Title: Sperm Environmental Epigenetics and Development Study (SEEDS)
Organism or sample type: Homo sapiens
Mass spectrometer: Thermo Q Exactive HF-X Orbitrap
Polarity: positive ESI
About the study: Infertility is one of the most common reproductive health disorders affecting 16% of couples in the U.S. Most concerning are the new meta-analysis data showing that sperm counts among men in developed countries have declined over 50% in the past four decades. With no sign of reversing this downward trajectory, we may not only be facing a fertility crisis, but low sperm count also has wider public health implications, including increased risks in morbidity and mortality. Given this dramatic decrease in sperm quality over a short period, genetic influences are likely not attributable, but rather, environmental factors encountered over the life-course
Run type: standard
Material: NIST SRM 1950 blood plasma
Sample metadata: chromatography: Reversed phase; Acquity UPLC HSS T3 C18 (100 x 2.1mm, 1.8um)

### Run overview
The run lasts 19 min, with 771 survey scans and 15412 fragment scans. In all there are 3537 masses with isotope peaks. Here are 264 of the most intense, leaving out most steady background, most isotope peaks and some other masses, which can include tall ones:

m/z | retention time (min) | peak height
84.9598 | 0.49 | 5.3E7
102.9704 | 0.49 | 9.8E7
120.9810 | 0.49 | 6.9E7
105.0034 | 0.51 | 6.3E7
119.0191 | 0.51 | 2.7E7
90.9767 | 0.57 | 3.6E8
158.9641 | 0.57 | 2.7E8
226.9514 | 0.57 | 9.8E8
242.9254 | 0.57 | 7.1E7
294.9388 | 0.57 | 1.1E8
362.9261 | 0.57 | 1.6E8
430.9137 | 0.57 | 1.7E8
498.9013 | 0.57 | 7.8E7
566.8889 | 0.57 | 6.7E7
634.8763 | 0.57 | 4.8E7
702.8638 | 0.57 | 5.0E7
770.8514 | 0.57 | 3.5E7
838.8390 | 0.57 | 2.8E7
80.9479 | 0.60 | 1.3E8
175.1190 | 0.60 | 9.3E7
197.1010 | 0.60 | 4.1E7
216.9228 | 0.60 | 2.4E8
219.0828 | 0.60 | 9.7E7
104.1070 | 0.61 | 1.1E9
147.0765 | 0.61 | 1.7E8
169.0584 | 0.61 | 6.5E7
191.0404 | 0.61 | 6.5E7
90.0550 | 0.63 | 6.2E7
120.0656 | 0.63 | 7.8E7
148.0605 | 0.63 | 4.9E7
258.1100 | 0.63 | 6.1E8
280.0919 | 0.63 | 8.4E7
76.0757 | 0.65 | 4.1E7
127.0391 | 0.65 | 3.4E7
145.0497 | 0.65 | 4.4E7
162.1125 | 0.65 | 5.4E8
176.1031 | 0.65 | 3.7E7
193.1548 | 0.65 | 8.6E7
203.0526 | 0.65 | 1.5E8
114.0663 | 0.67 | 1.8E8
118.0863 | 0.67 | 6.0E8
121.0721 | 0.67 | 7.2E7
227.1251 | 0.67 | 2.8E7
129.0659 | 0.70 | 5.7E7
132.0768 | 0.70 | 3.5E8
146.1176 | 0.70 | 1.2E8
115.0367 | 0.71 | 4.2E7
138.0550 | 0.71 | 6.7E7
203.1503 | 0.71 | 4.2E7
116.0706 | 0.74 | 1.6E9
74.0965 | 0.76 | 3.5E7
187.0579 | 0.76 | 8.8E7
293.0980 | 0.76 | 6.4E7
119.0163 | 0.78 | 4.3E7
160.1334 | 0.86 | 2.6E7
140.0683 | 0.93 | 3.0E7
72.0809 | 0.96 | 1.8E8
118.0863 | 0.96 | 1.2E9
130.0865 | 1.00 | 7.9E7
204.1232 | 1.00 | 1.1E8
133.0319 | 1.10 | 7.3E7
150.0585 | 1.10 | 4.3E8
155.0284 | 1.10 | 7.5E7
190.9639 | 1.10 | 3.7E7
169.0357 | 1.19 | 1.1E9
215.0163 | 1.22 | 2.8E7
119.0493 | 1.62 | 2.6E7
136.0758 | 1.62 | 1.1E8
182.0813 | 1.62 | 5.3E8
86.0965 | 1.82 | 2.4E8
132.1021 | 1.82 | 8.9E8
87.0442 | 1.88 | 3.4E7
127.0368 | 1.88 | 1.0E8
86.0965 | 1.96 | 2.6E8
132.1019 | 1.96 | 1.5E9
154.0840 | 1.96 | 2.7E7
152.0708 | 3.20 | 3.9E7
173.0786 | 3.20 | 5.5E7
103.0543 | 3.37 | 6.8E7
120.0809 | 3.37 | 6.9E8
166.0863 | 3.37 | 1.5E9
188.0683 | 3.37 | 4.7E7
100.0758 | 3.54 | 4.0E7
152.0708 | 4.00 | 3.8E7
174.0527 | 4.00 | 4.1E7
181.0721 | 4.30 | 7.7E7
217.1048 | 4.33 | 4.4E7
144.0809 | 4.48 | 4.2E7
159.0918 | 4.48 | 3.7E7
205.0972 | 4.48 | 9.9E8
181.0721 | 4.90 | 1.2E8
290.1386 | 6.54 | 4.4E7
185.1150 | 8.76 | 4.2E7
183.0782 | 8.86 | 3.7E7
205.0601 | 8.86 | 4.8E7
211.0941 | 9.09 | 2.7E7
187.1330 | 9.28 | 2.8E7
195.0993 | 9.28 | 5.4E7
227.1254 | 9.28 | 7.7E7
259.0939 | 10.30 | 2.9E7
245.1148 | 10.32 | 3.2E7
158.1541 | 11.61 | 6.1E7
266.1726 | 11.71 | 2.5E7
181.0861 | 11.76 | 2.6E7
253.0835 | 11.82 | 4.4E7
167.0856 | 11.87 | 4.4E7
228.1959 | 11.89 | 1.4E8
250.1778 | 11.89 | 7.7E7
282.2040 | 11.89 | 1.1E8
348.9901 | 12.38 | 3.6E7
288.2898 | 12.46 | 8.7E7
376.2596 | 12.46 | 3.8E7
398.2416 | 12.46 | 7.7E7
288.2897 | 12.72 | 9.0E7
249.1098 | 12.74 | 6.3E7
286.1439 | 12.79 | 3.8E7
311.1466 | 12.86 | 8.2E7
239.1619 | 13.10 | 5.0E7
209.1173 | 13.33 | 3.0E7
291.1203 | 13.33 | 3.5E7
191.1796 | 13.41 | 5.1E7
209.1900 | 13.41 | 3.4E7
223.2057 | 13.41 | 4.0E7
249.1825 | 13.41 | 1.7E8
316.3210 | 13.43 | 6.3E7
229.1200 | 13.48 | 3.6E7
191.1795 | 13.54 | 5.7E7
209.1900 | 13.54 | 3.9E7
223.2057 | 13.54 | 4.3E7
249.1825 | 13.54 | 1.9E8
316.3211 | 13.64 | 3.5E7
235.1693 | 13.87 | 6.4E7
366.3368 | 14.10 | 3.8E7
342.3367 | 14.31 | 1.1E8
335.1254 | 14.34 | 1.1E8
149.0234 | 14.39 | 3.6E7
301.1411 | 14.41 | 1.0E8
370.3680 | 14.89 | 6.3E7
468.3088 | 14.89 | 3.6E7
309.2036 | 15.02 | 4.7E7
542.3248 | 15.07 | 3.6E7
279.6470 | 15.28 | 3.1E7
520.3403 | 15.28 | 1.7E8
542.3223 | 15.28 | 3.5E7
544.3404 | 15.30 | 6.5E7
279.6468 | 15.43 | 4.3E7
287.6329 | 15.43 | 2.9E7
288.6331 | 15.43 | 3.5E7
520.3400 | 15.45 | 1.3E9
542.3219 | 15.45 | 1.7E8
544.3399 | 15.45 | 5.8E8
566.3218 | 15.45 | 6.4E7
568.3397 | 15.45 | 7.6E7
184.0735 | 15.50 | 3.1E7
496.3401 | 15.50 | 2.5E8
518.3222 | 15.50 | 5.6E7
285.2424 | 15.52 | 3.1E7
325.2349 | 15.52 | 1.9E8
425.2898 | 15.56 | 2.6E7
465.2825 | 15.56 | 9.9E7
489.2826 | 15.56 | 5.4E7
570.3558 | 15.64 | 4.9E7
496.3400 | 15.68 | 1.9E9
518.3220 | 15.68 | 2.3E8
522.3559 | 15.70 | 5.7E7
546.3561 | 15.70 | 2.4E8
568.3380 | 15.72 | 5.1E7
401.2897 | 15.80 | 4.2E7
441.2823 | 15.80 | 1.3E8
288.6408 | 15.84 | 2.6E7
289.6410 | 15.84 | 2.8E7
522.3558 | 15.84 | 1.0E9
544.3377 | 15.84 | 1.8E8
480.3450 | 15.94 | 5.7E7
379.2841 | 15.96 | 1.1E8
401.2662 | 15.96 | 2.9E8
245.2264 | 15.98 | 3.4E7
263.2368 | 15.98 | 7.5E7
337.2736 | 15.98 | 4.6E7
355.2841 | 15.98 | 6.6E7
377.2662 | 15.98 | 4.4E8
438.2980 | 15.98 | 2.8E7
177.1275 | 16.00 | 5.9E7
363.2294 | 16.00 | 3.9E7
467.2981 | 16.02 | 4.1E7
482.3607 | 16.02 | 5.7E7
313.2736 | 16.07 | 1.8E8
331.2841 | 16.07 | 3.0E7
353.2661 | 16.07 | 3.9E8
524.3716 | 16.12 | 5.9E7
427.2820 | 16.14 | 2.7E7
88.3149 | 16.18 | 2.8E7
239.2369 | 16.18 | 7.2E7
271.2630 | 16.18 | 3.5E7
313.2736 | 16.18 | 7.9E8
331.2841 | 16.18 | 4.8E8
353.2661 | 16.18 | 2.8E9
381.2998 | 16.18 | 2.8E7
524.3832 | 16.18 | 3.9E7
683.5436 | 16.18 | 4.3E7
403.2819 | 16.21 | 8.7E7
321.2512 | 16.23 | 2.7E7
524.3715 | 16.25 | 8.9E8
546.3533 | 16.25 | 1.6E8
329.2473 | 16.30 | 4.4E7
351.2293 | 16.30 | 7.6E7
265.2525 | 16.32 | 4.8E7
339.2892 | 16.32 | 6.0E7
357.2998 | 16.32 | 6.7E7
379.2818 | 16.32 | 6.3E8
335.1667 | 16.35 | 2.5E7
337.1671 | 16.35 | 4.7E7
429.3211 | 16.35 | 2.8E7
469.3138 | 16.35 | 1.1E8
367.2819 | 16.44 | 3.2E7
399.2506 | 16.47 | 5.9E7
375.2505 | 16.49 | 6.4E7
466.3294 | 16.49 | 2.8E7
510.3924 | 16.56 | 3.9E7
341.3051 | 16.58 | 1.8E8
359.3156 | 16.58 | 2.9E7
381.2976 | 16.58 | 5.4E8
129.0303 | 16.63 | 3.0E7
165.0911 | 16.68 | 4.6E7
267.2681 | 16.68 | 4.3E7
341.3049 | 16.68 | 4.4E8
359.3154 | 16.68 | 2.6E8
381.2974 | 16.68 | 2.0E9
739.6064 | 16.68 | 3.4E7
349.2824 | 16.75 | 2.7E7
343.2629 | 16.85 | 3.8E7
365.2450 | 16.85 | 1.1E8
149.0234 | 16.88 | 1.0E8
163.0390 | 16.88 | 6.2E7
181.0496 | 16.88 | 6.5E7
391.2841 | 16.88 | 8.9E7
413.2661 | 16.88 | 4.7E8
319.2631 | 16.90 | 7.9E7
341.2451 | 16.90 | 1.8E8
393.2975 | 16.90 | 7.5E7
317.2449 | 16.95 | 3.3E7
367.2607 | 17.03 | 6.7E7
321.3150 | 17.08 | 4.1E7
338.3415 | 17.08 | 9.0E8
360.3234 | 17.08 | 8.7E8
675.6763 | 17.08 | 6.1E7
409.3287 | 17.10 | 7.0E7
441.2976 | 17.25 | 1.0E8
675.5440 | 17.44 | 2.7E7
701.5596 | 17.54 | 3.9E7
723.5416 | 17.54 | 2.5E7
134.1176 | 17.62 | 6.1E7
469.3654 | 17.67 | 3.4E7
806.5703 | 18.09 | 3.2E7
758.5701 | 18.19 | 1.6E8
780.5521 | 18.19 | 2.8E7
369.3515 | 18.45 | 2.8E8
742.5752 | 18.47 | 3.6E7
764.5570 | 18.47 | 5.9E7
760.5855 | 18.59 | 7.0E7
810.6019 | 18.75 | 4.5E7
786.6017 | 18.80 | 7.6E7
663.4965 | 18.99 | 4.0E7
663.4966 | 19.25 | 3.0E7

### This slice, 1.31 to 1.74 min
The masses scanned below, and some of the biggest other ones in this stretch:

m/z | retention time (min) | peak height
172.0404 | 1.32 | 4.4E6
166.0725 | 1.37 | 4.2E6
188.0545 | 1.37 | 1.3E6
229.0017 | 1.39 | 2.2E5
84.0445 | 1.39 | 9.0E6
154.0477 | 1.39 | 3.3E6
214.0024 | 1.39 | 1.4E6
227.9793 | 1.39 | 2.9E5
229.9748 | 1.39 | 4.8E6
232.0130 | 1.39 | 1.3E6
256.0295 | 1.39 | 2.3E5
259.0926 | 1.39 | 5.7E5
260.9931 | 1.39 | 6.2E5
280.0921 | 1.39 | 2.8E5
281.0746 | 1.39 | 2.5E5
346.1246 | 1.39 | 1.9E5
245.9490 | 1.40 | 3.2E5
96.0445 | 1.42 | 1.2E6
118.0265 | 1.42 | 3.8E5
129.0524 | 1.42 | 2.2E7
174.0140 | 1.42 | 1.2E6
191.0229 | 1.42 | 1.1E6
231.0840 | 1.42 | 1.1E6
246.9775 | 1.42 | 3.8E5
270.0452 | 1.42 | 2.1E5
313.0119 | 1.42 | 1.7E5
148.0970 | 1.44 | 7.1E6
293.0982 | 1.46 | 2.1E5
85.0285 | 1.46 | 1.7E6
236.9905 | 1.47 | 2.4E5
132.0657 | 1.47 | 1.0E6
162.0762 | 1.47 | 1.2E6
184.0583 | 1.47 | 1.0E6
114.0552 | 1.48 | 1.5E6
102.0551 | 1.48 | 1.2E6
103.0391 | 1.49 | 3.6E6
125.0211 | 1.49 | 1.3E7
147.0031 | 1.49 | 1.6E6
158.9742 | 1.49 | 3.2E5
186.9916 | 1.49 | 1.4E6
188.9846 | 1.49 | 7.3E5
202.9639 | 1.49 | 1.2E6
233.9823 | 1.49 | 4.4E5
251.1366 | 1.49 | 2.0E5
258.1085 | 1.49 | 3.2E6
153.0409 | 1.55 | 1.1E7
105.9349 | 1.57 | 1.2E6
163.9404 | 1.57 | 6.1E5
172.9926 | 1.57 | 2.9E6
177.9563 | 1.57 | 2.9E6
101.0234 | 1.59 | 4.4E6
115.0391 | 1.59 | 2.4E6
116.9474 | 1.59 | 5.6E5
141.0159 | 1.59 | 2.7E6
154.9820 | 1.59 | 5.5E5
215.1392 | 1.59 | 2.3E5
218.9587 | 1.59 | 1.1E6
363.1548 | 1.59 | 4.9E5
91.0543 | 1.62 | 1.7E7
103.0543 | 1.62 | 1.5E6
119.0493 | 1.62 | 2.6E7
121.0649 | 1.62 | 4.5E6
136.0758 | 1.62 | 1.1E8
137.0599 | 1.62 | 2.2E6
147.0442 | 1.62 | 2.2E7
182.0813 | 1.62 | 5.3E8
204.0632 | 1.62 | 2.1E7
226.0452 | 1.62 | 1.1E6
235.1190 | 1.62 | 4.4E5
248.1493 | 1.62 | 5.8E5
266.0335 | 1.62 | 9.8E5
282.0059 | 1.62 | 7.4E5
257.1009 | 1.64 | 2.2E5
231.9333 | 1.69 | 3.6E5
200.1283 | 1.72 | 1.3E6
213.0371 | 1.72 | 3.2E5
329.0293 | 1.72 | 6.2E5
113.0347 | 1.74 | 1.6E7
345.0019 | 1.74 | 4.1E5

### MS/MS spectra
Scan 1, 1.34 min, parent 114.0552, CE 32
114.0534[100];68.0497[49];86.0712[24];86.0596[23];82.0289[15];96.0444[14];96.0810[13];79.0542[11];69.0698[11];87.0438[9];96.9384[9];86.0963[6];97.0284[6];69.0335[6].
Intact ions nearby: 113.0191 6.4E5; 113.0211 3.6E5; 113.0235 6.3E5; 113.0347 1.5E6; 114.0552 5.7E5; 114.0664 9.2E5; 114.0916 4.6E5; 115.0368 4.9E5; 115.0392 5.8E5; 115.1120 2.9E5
Ion C5H8NO2+, likely [M+H]+ of C5H7NO2; structure open.
Peak formulas, by exact mass:
- 97.0284 = C5H5O2+ loss of NH3
- 96.0444 = C5H6NO+ loss of H2O
- 87.0438 = C4H7O2+ loss of HCN
- 86.0596 = C4H8NO+ loss of CO
- 82.0289 = C4H4NO+ loss of CH4O
- 69.0335 = C4H5O+ loss of CH3NO
- 68.0497 = C4H6N+ loss of CH2O2

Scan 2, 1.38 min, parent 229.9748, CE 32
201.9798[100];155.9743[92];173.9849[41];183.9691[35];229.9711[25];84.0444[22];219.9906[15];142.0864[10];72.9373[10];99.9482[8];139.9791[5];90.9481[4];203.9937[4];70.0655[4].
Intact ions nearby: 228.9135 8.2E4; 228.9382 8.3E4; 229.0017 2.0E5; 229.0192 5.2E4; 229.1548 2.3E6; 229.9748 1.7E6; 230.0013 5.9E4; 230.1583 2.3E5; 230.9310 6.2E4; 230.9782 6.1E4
Likely inorganic or metal-containing ion.

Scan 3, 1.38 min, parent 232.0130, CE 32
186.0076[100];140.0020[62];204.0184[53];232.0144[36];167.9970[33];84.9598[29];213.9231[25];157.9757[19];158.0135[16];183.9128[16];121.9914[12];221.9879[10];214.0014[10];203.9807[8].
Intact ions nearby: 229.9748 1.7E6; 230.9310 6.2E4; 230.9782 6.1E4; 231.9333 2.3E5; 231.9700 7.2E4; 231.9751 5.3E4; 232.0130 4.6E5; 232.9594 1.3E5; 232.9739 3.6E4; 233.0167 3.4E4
Probably not a sample metabolite as such: calcium adduct ion, CaC6H10NO6+. This scan alone may not settle the call.

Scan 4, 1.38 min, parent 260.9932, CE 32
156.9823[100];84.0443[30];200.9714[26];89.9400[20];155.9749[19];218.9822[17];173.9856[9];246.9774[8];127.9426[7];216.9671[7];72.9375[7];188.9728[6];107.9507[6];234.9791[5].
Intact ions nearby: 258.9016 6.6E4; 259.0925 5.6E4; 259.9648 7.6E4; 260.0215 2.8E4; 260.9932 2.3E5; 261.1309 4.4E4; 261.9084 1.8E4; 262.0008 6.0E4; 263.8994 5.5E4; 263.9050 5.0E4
Likely inorganic or metal-containing ion.

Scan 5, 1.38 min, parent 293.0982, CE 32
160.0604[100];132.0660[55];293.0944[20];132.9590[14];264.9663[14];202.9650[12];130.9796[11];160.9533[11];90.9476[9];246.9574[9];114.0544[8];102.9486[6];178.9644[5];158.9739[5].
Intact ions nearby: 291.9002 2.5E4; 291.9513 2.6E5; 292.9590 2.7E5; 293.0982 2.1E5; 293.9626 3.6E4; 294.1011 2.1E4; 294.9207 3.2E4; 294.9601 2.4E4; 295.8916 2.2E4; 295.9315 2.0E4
[M+H]+ of C10H16N2O8; best candidate, uncertain: EDTA, O=C(O)CN(CCN(CC(=O)O)CC(=O)O)CC(=O)O. Class: Carboxylic acids and derivatives. The spectrum may be mixed.
Possible structures for C10H16N2O8 [M+H]+ (probability):
- EDTA, O=C(O)CN(CCN(CC(=O)O)CC(=O)O)CC(=O)O 0.59
- CN(CCN(C)C(C(=O)O)C(=O)O)C(C(=O)O)C(=O)O 0.04
- C=COON(CCN(CC(=O)O)CC(=O)O)OOC=C 0.04
- O=COCN(CCN(CC(=O)O)CC(=O)O)CC(=O)O 0.03
- O=CC(O)N(CCN(CC(=O)O)CC(=O)O)CC(=O)O 0.03
- none of these 0.27
Peak formulas, by exact mass:
- 160.0604 = C6H10NO4+
- 132.0660 = C5H10NO3+
- 114.0544 = C5H8NO2+

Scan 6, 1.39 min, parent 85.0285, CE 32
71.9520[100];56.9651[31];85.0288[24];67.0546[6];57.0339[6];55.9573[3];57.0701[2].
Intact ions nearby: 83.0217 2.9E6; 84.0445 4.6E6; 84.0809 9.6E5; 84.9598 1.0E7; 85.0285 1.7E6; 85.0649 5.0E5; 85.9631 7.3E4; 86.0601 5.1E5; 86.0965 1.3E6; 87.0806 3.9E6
Tentative composition C4H5O2+. This scan alone may not settle the call. The spectrum may be mixed.

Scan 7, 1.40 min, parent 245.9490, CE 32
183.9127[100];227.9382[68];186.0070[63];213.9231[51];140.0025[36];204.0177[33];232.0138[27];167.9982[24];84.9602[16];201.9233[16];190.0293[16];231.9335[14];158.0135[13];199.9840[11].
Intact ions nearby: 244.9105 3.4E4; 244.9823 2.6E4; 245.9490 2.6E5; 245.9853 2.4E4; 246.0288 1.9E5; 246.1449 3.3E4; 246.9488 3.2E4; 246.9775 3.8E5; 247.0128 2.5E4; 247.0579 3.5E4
Likely inorganic or metal-containing ion. The spectrum may be mixed.

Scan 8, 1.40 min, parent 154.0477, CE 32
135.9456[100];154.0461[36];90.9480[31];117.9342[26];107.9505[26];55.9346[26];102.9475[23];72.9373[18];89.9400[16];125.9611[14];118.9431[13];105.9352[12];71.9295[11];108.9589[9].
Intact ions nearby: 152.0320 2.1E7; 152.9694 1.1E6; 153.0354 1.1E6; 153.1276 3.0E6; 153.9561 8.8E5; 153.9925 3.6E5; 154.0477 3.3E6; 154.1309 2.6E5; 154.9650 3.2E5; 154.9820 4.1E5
Ion formula C5H9NNaO3+; adduct and structure open. Another ion of the same compound would help confirm this. Much of the strong signal is not assigned to this ion.

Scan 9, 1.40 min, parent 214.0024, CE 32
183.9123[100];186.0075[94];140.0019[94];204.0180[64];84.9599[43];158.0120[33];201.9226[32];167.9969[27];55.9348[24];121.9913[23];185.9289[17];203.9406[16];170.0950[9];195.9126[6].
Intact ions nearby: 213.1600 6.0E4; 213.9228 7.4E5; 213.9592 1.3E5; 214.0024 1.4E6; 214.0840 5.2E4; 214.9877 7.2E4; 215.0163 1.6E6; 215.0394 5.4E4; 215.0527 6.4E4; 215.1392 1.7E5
Losses from the precursor: CO to 186.0075, CH2O2 to 167.9969, C2H2O3 to 140.0019, C5H7NO3 to 84.9599.

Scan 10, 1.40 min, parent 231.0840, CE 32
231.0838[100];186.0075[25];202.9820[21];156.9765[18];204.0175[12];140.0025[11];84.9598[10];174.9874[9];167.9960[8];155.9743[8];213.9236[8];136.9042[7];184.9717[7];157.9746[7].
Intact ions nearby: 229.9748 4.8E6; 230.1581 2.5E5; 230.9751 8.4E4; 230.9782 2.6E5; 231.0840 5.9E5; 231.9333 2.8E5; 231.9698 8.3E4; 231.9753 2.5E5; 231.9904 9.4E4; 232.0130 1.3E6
Likely inorganic or metal-containing ion. This scan alone may not settle the call. The spectrum may be mixed.

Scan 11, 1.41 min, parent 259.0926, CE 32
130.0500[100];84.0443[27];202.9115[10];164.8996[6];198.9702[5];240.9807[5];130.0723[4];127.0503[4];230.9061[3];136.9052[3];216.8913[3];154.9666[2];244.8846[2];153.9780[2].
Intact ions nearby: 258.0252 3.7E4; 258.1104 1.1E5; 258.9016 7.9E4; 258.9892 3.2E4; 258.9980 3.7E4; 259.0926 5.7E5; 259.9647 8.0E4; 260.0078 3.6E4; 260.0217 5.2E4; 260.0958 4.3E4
Ion formula C10H15N2O6+; adduct and structure open. This scan alone may not settle the call.
Peak formulas, by exact mass:
- 130.0500 = C5H8NO3+
- 84.0443 = C4H6NO+

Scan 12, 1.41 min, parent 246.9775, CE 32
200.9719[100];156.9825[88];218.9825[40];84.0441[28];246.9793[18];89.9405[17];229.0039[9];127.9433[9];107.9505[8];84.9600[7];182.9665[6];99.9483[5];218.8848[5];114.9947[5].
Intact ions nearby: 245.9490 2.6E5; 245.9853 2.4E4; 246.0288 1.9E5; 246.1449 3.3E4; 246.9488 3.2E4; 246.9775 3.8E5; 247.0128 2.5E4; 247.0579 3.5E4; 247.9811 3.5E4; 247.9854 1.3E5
Likely inorganic or metal-containing ion.

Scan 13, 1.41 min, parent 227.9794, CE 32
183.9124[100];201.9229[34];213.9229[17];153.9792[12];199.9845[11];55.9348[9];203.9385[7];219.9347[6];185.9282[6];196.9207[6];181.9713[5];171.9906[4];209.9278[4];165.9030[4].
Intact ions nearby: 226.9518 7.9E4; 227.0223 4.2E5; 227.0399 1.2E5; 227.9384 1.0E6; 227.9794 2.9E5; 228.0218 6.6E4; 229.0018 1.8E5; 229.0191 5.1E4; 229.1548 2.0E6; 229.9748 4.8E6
Likely inorganic or metal-containing ion. The spectrum may be mixed.

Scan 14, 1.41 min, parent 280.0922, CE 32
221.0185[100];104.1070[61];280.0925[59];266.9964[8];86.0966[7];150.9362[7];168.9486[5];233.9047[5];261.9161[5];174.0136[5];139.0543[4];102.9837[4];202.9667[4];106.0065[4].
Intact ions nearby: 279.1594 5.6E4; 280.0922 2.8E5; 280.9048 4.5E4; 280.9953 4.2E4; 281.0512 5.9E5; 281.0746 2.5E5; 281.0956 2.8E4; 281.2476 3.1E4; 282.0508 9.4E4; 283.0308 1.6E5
[M+Na]+ of C8H20NO6P: Glycero-3-phosphocholine, C[N+](C)(C)CCOP(=O)([O-])OCC(O)CO, or an isomer much like it. Class: Glycerophospholipids.
Possible structures for C8H20NO6P [M+Na]+ (probability):
- Glycero-3-phosphocholine, C[N+](C)(C)CCOP(=O)([O-])OCC(O)CO 0.48
- none of these 0.52
Peak formulas, by exact mass:
- 280.0925 = C8H20NNaO6P+ precursor
- 221.0185 = C5H11NaO6P+ loss of C3H9N
- 104.1070 = C5H14NO+
- 86.0966 = C5H12N+

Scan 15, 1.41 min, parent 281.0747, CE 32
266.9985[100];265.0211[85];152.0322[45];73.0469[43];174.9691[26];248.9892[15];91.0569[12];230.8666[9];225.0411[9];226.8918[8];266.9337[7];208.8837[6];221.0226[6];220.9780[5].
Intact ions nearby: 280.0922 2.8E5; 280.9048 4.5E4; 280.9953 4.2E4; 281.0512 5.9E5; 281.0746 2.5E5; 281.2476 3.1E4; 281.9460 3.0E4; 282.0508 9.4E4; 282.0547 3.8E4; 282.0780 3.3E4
Likely siloxane background ion. The spectrum may be mixed.

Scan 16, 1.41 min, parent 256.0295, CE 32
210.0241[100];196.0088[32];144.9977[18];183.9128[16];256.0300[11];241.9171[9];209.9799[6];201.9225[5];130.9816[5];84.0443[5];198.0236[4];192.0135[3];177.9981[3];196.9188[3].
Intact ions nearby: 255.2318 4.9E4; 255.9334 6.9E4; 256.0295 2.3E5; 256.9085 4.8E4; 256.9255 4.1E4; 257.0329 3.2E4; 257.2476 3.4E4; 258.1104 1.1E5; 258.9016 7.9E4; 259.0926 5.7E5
Losses from the precursor: CH2O2 to 210.0241, C2H4O2 to 196.0088.

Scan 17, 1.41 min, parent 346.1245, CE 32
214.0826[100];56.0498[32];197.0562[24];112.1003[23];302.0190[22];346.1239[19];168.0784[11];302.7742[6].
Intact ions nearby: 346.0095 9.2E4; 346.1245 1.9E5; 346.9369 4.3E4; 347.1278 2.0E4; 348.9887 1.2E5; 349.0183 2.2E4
[M+H]+ of C13H19N3O8; best candidate, uncertain: 3-(3-amino-3-carboxypropyl)uridine, NC(CCn1c(=O)ccn(C2OC(CO)C(O)C2O)c1=O)C(=O)O.
Possible structures for C13H19N3O8 [M+H]+ (probability):
- 3-(3-amino-3-carboxypropyl)uridine, NC(CCn1c(=O)ccn(C2OC(CO)C(O)C2O)c1=O)C(=O)O 0.64
- none of these 0.36
Peak formulas, by exact mass:
- 346.1239 = C13H20N3O8+ precursor
- 214.0826 = C8H12N3O4+
- 197.0562 = C8H9N2O4+
- 168.0784 = C9H12O3+•
- 56.0498 = C3H6N+

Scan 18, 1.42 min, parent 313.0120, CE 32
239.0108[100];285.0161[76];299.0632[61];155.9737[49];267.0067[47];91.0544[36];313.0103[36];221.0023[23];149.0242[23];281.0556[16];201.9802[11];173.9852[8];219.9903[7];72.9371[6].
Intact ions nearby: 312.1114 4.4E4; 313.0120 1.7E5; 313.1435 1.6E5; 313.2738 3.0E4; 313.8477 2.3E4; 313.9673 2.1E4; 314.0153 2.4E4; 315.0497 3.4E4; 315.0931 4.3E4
Losses from the precursor: CO to 285.0161, CH2O2 to 267.0067, C2H2O3 to 239.0108. Small ions: 91.0544 C7H7+. The spectrum may be mixed.

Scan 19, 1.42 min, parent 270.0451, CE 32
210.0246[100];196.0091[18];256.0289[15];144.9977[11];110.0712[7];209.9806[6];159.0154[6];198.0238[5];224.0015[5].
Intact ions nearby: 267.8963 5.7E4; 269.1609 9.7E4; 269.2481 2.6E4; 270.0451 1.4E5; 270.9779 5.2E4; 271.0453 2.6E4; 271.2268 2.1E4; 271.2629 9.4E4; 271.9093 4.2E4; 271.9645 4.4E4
Losses from the precursor: C2H4O2 to 210.0246.

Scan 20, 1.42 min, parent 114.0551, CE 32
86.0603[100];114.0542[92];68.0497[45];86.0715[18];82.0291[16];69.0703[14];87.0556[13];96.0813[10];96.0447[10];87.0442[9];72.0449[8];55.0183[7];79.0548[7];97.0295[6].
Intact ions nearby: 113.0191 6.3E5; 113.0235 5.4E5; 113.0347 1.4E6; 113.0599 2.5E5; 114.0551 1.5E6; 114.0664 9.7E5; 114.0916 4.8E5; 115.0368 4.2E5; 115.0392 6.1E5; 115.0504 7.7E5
Ion formula C5H8NO2+; adduct and structure open.
Peak formulas, by exact mass:
- 114.0542 = C5H8NO2+ precursor
- 96.0447 = C5H6NO+ loss of H2O
- 87.0442 = C4H7O2+ loss of HCN
- 86.0603 = C4H8NO+ loss of CO
- 82.0291 = C4H4NO+ loss of CH4O
- 72.0449 = C3H6NO+ loss of C2H2O
- 68.0497 = C4H6N+ loss of CH2O2
- 55.0183 = C3H3O+ loss of C2H5NO

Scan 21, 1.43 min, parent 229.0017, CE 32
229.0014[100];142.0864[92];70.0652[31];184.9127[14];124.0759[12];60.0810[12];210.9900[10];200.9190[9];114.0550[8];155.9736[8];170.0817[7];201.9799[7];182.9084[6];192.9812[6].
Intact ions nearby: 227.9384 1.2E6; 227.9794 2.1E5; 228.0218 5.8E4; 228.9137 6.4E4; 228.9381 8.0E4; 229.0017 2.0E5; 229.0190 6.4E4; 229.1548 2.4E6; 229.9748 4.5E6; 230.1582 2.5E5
Not annotated. The spectrum may be mixed.

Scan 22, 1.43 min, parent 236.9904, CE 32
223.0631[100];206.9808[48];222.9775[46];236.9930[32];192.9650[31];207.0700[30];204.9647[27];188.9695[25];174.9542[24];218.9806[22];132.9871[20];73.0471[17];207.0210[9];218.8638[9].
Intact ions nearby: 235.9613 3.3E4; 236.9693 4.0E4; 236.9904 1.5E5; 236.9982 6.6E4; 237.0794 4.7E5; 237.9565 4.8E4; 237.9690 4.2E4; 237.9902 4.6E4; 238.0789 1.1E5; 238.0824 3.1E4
Likely inorganic or metal-containing ion. The spectrum may be mixed.

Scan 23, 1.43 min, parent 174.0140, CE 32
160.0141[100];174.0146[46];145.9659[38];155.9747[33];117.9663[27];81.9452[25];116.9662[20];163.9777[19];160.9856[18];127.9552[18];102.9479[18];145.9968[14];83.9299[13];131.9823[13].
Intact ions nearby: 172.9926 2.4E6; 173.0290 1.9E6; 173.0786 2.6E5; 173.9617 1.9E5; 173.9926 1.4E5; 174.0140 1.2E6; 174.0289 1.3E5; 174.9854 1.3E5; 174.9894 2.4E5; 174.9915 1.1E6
Likely inorganic or metal-containing ion.

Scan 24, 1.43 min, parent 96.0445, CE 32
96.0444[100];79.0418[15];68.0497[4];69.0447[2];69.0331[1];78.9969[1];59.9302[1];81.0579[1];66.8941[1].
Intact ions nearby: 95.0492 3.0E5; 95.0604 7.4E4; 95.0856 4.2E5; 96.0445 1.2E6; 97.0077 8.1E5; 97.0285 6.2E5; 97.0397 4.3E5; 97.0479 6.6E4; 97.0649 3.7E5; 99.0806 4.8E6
[M+H]+ of C5H5NO; best candidate, uncertain: Pyridine-N-oxide, [O-][n+]1ccccc1.
Possible structures for C5H5NO [M+H]+ (probability):
- Pyridine-N-oxide, [O-][n+]1ccccc1 0.57
- N-cyclopenta-2,4-dien-1-ylidenehydroxylamine, ON=C1C=CC=C1 0.22
- none of these 0.21
Peak formulas, by exact mass:
- 96.0444 = C5H6NO+ precursor
- 79.0418 = C5H5N+•
- 69.0331 = C4H5O+ loss of HCN
- 68.0497 = C4H6N+ loss of CO

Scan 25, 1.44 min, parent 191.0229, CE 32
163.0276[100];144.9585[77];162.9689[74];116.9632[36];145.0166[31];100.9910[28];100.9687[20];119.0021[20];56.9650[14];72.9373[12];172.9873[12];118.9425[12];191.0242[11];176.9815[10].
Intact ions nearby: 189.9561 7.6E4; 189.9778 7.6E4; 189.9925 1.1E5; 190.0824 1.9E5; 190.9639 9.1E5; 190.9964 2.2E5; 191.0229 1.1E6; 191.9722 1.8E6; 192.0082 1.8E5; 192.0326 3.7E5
Likely inorganic or metal-containing ion. The spectrum may be mixed.

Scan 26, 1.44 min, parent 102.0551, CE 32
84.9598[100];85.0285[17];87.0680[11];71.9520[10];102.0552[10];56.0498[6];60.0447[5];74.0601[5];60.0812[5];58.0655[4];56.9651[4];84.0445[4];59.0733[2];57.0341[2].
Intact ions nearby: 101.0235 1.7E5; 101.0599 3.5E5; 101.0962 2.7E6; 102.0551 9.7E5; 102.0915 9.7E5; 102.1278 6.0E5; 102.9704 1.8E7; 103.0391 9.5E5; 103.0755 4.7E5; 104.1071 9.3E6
Ion formula C4H8NO2+; adduct and structure open. Much of the strong signal is not assigned to this ion. The spectrum may be mixed.

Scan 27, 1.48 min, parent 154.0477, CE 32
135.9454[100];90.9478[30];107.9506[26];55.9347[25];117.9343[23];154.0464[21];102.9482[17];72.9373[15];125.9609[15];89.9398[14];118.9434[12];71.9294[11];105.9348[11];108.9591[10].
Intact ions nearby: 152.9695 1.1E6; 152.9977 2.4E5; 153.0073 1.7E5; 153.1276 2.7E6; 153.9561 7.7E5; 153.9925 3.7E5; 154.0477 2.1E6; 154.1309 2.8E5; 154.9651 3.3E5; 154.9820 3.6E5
Likely inorganic or metal-containing ion.

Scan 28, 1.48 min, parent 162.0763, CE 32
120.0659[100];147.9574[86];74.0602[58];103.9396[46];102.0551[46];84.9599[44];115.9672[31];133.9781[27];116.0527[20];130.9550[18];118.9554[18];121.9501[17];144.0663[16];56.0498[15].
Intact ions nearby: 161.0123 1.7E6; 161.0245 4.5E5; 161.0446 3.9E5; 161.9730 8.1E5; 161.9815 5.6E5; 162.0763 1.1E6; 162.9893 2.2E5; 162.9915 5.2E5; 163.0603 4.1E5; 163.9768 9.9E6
Ion C6H12NO4+, likely [M+H]+ of C6H11NO4; structure open. The spectrum may be mixed.

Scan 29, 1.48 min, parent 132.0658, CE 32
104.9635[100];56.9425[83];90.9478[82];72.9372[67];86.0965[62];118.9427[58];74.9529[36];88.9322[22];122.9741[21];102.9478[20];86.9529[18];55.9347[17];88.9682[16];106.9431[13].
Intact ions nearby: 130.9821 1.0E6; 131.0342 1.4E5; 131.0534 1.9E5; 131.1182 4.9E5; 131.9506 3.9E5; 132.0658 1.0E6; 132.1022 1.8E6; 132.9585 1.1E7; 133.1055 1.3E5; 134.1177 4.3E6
Likely inorganic or metal-containing ion. The spectrum may be mixed.

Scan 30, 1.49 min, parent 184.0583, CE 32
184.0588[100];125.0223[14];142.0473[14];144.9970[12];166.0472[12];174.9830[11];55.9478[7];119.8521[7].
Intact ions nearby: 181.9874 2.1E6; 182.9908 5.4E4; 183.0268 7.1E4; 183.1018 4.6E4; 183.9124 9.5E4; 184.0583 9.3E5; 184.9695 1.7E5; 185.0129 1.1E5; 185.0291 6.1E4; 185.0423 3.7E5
Elutes with scan 28, and the two masses fit one molecule, C6H11NO4, as [M+H]+ there and [M+Na]+ here. That would make the ion C6H11NNaO4+.

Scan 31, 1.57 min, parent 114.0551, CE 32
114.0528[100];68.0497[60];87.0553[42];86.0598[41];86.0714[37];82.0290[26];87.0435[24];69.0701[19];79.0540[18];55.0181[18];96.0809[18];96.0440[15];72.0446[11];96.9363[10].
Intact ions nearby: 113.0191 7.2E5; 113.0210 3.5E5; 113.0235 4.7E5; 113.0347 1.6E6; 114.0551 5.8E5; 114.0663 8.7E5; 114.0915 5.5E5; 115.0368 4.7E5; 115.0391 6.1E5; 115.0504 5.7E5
Ion C5H8NO2+, likely [M+H]+ of C5H7NO2; structure open.
Peak formulas, by exact mass:
- 96.0440 = C5H6NO+ loss of H2O
- 87.0435 = C4H7O2+ loss of HCN
- 86.0598 = C4H8NO+ loss of CO
- 82.0290 = C4H4NO+ loss of CH4O
- 72.0446 = C3H6NO+ loss of C2H2O
- 68.0497 = C4H6N+ loss of CH2O2
- 55.0181 = C3H3O+ loss of C2H5NO

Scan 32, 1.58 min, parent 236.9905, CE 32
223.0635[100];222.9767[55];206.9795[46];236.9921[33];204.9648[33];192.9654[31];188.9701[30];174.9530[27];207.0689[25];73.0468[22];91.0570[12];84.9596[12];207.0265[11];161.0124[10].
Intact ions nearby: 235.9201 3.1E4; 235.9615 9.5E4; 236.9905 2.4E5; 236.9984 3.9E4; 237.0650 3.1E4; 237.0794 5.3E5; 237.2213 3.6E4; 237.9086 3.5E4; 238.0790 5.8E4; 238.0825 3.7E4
Likely inorganic or metal-containing ion. The spectrum may be mixed.

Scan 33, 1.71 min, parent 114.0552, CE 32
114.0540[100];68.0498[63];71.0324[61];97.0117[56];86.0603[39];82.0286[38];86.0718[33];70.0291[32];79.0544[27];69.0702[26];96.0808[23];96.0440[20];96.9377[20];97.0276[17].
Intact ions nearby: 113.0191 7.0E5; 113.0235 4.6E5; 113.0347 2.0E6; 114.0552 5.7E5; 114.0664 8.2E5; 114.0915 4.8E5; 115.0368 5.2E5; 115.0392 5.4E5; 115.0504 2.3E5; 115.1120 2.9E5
Ion C5H8NO2+, likely [M+H]+ of C5H7NO2; structure open. The spectrum may be mixed.
Peak formulas, by exact mass:
- 114.0540 = C5H8NO2+ precursor
- 97.0276 = C5H5O2+ loss of NH3
- 96.0440 = C5H6NO+ loss of H2O
- 86.0603 = C4H8NO+ loss of CO
- 82.0286 = C4H4NO+ loss of CH4O
- 70.0291 = C3H4NO+ loss of C2H4O
- 68.0498 = C4H6N+ loss of CH2O2

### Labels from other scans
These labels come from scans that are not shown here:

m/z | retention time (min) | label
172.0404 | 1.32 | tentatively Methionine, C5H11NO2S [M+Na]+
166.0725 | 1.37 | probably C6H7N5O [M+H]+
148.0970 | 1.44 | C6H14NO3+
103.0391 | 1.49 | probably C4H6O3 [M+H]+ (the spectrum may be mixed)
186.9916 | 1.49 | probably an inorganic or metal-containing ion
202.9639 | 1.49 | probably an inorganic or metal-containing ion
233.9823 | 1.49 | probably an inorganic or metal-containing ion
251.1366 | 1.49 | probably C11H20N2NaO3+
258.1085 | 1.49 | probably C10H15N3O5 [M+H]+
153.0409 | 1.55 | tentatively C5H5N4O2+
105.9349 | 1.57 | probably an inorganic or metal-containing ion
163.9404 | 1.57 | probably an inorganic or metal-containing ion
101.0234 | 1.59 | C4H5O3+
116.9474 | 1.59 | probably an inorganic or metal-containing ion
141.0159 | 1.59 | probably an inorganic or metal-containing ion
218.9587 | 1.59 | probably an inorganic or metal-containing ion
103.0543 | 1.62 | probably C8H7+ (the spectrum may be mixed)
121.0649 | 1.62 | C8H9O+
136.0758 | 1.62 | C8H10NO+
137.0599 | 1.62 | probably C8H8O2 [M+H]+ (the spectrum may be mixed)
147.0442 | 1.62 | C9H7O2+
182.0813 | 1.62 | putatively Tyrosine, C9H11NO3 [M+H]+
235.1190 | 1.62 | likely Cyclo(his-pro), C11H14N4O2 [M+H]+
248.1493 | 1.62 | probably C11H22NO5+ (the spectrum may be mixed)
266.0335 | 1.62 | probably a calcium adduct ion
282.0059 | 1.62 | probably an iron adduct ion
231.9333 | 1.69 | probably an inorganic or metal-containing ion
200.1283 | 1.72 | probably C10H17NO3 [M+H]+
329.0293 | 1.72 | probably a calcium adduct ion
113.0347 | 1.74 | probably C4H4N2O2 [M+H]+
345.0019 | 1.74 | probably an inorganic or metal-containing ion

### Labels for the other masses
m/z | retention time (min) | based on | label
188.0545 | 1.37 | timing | probably [M+Na]+ of the molecule that gives 166.0725 (C6H7N5O)
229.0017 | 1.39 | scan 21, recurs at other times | unassigned (perhaps background, or a peak's tail)
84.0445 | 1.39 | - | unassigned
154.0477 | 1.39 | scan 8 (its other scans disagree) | probably C5H9NNaO3+ (the spectrum may be mixed)
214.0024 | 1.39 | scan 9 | unassigned
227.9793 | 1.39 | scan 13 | probably an inorganic or metal-containing ion
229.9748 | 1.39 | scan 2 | probably an inorganic or metal-containing ion
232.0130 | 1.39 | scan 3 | probably a calcium adduct ion
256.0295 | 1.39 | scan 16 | unassigned
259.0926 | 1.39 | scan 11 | probably C10H15N2O6+
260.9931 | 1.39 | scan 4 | probably an inorganic or metal-containing ion
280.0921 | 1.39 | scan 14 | Glycero-3-phosphocholine or an isomer, C8H20NO6P [M+Na]+
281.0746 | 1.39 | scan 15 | probably a siloxane background ion
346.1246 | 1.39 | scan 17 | tentatively 3-(3-amino-3-carboxypropyl)uridine, C13H19N3O8 [M+H]+
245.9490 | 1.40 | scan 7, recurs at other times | probably an inorganic or metal-containing ion (perhaps background, or a peak's tail)
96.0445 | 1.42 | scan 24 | tentatively Pyridine-N-oxide, C5H5NO [M+H]+
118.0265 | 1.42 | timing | probably [M+Na]+ of the molecule that gives 96.0445 (tentatively Pyridine-N-oxide)
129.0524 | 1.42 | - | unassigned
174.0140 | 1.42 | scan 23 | probably an inorganic or metal-containing ion
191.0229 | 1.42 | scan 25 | probably an inorganic or metal-containing ion
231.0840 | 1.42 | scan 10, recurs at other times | probably an inorganic or metal-containing ion (perhaps background, or a peak's tail)
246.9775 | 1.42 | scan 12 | probably an inorganic or metal-containing ion
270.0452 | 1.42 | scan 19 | unassigned
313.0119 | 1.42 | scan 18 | unassigned
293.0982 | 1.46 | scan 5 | tentatively EDTA, C10H16N2O8 [M+H]+ (the spectrum may be mixed), usually a lab contaminant
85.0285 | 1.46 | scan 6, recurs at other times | tentatively C4H5O2+ (the spectrum may be mixed) (perhaps background, or a peak's tail)
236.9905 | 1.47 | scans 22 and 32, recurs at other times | probably an inorganic or metal-containing ion (perhaps background, or a peak's tail)
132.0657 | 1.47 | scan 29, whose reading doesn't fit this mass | unassigned
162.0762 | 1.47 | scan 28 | probably C6H11NO4 [M+H]+ (the spectrum may be mixed)
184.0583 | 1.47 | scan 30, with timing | probably [M+Na]+ of the molecule that gives 162.0762 (C6H11NO4)
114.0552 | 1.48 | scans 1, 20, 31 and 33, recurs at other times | probably C5H7NO2 [M+H]+ (perhaps background, or a peak's tail)
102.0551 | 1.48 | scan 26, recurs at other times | probably C4H8NO2+ (the spectrum may be mixed) (perhaps background, or a peak's tail)
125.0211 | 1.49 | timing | probably [M+Na]+ of the molecule that gives 103.0391 (C4H6O3)
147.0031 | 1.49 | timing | probably [M+2Na-H]+ of the molecule that gives 103.0391 (C4H6O3)
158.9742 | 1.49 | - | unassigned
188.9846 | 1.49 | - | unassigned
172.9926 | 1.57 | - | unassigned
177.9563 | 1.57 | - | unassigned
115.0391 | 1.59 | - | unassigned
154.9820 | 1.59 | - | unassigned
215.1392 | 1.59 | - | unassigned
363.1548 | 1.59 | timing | probably [2M+H]+ of the molecule that gives 182.0813 (putatively Tyrosine)
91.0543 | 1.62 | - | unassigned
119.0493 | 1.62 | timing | probably [M+H-H2O]+ of the molecule that gives 137.0599 (C8H8O2)
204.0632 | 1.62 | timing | probably [M+Na]+ of the molecule that gives 182.0813 (putatively Tyrosine)
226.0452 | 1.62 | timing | probably [M+2Na-H]+ of the molecule that gives 182.0813 (putatively Tyrosine)
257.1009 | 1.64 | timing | probably [M+Na]+ of the molecule that gives 235.1190 (likely Cyclo(his-pro))
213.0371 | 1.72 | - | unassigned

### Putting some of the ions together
- At 1.37 min, 2 masses probably come from one molecule, C6H7N5O: 166.0725 [M+H]+ and 188.0545 [M+Na]+.
- At 1.42 min, 2 masses probably come from one molecule, tentatively Pyridine-N-oxide (C5H5NO): 96.0445 [M+H]+ and 118.0265 [M+Na]+.
- At 1.47 min, 2 masses probably come from one molecule, C6H11NO4: 162.0762 [M+H]+ and 184.0583 [M+Na]+.
- At 1.49 min, 3 masses probably come from one molecule, C4H6O3: 103.0391 [M+H]+, 125.0211 [M+Na]+ and 147.0031 [M+2Na-H]+.
- At 1.62 min, 4 masses probably come from one molecule, putatively Tyrosine (C9H11NO3): 182.0813 [M+H]+, 204.0632 [M+Na]+, 226.0452 [M+2Na-H]+ and 363.1548 [2M+H]+.
- At 1.62 min, 2 masses probably come from one molecule, likely Cyclo(his-pro) (C11H14N4O2): 235.1190 [M+H]+ and 257.1009 [M+Na]+.
- At 1.62 min, 2 masses probably come from one molecule, C8H8O2: 137.0599 [M+H]+ and 119.0493 [M+H-H2O]+.